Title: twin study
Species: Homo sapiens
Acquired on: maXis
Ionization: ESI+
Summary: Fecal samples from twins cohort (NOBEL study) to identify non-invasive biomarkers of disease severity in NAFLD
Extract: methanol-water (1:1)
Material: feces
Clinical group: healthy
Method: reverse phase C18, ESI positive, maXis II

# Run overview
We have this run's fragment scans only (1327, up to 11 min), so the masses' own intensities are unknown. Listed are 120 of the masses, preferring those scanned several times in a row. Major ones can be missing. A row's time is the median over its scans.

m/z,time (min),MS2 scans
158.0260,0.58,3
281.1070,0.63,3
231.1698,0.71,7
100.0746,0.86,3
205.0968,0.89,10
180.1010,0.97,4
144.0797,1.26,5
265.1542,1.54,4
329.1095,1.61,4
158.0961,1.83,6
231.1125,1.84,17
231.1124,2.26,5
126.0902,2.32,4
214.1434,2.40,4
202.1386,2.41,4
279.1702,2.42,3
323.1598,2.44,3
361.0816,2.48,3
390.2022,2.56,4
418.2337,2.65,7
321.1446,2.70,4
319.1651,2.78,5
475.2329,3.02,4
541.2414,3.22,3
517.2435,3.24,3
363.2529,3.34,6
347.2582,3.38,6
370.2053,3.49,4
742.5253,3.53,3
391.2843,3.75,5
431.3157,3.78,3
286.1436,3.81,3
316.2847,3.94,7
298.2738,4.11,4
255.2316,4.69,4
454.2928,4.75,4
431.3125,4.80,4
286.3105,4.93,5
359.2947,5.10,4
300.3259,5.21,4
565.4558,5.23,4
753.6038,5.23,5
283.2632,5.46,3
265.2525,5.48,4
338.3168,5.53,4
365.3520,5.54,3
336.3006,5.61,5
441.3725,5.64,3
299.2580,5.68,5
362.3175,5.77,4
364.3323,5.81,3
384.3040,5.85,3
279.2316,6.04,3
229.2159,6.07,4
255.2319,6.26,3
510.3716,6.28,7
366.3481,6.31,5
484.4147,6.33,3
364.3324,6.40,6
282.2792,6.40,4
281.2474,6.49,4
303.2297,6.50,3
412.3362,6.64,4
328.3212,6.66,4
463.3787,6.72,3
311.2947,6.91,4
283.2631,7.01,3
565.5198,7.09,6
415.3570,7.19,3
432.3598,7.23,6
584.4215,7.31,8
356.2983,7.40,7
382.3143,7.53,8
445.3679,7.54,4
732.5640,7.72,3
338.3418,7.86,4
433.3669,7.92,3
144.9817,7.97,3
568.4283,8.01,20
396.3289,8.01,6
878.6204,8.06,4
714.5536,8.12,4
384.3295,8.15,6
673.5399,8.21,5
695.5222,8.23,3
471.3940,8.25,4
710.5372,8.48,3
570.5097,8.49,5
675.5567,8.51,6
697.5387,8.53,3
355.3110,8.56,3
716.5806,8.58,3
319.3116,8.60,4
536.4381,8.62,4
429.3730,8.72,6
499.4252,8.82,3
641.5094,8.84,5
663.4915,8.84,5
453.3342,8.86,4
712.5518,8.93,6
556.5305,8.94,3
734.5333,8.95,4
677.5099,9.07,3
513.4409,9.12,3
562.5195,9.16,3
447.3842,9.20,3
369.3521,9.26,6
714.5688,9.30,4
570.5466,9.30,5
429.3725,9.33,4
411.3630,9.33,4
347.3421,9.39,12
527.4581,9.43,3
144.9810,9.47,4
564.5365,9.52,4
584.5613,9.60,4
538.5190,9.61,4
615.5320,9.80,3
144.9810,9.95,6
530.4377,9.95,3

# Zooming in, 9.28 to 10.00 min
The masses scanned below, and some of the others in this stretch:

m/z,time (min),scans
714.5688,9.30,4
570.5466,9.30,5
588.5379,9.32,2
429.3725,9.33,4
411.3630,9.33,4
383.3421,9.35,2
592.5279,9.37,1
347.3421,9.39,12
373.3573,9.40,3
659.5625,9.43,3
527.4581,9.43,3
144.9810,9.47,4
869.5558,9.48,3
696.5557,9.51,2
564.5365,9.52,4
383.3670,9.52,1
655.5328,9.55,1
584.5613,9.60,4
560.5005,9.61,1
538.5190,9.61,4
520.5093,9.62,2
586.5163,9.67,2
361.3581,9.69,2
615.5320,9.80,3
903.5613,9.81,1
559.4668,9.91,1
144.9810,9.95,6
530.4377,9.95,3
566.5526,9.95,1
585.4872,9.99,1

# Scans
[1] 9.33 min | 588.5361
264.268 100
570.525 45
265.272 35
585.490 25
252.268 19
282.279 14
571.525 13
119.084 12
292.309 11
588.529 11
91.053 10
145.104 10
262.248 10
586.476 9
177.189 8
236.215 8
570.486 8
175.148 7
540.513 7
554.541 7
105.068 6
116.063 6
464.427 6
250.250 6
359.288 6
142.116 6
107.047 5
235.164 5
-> C38H70NO3+; most likely C38H69NO3 as [M+H]+. No structure assigned.

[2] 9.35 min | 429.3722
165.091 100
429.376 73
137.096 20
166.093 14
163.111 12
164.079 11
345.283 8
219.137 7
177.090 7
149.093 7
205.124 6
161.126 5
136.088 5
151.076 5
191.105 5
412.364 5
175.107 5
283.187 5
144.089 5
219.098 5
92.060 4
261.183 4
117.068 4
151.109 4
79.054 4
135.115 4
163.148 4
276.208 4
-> Ranked ion formulas (unconfirmed): C29H49O2+, score 0.70. Assuming C29H49O2+: assigned product ions: 261.183 C17H25O2+, 219.137 C14H19O2+, 191.105 C12H15O2+, 177.090 C11H13O2+, 165.091 C10H13O2+, 163.111 C11H15O+, 137.096 C9H13O+, 79.054 C6H7+. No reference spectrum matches.

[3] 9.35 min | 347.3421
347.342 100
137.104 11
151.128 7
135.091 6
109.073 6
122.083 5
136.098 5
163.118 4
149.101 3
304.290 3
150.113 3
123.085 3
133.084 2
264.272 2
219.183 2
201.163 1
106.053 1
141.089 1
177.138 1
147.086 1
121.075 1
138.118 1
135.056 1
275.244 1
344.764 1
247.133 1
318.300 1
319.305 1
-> Fragments with one fitting formula: 135.091 C8H11N2+, 121.075 C7H9N2+. No confident formula. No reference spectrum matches.

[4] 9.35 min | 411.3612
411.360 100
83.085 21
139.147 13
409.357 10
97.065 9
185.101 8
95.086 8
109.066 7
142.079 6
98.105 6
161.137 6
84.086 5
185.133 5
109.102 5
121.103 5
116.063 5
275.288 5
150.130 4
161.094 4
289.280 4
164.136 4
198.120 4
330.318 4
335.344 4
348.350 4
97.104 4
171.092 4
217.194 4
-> Best ion formula, uncertain: C29H47O+.

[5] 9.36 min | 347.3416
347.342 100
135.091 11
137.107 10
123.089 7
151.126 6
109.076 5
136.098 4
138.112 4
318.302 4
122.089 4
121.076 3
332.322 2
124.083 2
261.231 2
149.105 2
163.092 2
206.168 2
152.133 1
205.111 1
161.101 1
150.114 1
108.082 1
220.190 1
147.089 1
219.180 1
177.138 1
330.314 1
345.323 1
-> Best ion formula, uncertain: C23H43N2+.
Peak formulas, by exact mass: 347.342 C23H43N2+ (precursor); 330.314 C23H40N+; 318.302 C21H38N2+•; 261.231 C17H29N2+; 177.138 C11H17N2+; 150.114 C9H14N2+•; 137.107 C8H13N2+; 136.098 C8H12N2+•; 135.091 C8H11N2+; 121.076 C7H9N2+; 109.076 C6H9N2+

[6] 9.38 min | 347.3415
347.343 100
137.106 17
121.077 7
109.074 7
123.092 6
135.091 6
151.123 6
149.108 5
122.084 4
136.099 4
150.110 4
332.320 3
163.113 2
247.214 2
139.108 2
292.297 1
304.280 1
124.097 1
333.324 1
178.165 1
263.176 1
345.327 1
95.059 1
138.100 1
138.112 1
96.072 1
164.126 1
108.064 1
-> Fragments with one fitting formula: 137.106 C8H13N2+, 135.091 C8H11N2+, 95.059 C5H7N2+. No confident formula. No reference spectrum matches.

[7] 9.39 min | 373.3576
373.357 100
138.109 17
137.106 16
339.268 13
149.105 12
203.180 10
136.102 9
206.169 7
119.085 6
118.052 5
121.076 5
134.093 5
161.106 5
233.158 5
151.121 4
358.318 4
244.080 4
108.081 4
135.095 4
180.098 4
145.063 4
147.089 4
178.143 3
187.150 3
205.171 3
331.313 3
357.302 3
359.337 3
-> Fragments with one fitting formula: 161.106 C10H13N2+, 137.106 C8H13N2+, 119.085 C9H11+. No confident formula. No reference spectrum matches.

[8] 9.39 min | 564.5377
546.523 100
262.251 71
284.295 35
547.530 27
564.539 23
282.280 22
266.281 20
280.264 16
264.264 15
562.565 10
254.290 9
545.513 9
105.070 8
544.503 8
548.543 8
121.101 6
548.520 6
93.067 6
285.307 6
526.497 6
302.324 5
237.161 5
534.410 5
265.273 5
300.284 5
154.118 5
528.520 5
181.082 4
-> Best ion formula, uncertain: C36H70NO3+. This scan alone may not settle the call.
Peak formulas, by exact mass: 564.539 C36H70NO3+ (precursor); 546.523 C36H68NO2+; 284.295 C18H38NO+; 262.251 C18H32N+; 121.101 C9H13+; 105.070 C8H9+

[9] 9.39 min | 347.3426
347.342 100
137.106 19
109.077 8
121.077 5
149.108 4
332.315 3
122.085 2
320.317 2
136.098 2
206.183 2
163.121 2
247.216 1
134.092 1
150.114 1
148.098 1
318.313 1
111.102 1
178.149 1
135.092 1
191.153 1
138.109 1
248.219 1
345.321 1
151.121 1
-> Best ion formula, uncertain: C23H43N2+. This scan alone may not settle the call.

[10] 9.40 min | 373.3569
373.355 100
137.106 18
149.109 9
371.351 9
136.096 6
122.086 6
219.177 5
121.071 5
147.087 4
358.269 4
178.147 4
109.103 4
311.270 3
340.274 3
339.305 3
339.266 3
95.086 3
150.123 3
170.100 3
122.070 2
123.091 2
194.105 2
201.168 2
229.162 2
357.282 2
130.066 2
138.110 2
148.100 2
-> Fragments with one fitting formula: 150.123 C5H16N3O2+, 137.106 C8H13N2+, 136.096 C5H14NO3+, 122.070 C6H8N3+. No confident formula. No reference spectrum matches.

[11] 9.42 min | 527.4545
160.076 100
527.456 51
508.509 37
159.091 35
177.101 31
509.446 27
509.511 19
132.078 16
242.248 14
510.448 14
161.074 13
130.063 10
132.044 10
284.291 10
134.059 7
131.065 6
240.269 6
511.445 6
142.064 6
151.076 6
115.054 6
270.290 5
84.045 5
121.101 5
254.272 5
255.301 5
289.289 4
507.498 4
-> Fragments with one fitting formula: 159.091 C10H11N2+, 142.064 C10H8N+, 115.054 C9H7+. Possible markers: 159.091 (tryptophan immonium). No confident formula. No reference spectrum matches.

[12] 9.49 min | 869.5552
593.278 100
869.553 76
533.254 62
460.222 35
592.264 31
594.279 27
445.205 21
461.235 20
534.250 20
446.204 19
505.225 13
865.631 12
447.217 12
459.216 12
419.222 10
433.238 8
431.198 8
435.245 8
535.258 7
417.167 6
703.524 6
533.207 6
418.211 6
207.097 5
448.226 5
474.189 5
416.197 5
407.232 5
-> Best ion formula, uncertain: C55H73N4O5+.

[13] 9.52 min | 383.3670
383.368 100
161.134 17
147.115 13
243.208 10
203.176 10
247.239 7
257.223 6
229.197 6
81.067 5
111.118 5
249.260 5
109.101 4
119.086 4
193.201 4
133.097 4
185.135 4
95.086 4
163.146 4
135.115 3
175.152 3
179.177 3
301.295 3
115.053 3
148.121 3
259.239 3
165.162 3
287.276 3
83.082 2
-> Fragments with one fitting formula: 133.097 C5H13N2O2+, 115.053 C9H7+, 109.101 C8H13+, 95.086 C7H11+. No confident formula. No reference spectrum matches.

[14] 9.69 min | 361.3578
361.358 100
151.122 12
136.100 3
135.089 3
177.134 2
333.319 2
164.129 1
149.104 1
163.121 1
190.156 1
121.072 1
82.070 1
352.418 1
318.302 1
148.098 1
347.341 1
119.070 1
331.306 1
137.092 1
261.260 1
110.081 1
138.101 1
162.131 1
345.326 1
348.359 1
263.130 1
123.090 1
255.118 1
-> Fragments with one fitting formula: 163.121 C10H15N2+, 151.122 C9H15N2+, 119.070 C5H11O3+. Ranked ion formulas (unconfirmed): C24H45N2+, score 0.13. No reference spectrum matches.

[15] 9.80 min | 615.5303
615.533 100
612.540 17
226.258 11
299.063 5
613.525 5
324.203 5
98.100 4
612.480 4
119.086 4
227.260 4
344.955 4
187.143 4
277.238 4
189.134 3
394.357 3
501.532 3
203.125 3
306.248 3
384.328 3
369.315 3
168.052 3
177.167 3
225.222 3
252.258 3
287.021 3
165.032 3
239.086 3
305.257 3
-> No confident formula. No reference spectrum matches.

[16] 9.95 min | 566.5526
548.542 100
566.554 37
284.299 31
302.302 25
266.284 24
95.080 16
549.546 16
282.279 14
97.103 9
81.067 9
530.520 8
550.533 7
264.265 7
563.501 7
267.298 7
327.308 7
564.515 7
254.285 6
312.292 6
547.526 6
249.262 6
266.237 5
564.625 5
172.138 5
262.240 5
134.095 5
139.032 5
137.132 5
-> Best ion formula, uncertain: C36H72NO3+.

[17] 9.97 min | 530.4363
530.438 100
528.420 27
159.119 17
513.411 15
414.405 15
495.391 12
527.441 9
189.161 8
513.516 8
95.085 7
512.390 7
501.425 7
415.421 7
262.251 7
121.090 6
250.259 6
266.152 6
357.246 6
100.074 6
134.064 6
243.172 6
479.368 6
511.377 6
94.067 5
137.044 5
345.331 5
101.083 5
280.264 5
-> Fragments with one fitting formula: 95.085 C7H11+. Ranked ion formulas (unconfirmed): C34H60NOS+, score 0.12. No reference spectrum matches.

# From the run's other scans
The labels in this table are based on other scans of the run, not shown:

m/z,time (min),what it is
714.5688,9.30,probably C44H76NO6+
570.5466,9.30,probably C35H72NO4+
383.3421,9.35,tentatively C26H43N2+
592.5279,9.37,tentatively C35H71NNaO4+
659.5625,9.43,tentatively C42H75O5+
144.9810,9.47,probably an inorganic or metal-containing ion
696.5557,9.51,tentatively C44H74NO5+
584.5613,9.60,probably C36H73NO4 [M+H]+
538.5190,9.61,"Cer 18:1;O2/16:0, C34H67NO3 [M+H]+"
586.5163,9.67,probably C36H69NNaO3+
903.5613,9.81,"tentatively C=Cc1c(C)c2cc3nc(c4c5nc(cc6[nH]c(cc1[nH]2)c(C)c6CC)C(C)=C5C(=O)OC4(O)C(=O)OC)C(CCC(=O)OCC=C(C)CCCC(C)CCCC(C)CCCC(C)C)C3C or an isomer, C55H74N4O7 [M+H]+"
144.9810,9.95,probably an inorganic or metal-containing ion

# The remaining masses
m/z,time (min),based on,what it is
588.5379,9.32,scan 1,probably C38H69NO3 [M+H]+
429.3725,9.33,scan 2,unlabelled
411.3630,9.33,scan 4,tentatively C29H47O+
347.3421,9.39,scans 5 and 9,tentatively C23H43N2+
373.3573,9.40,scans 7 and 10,unlabelled
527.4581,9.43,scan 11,unlabelled
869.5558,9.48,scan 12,tentatively C55H73N4O5+
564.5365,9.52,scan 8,tentatively C36H70NO3+
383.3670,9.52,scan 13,unlabelled
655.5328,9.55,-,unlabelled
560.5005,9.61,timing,probably [M+Na]+ of the molecule that gives 538.5190 (Cer 18:1;O2/16:0)
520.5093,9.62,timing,probably [M+H-H2O]+ of the molecule that gives 538.5190 (Cer 18:1;O2/16:0)
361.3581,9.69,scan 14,unlabelled
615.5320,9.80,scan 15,unlabelled
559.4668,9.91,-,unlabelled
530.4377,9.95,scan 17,unlabelled
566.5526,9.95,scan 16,tentatively C36H72NO3+
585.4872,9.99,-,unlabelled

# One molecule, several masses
- At 9.61 min, 3 masses probably come from one molecule, Cer 18:1;O2/16:0 (C34H67NO3): 538.5190 [M+H]+, 560.5005 [M+Na]+ and 520.5093 [M+H-H2O]+.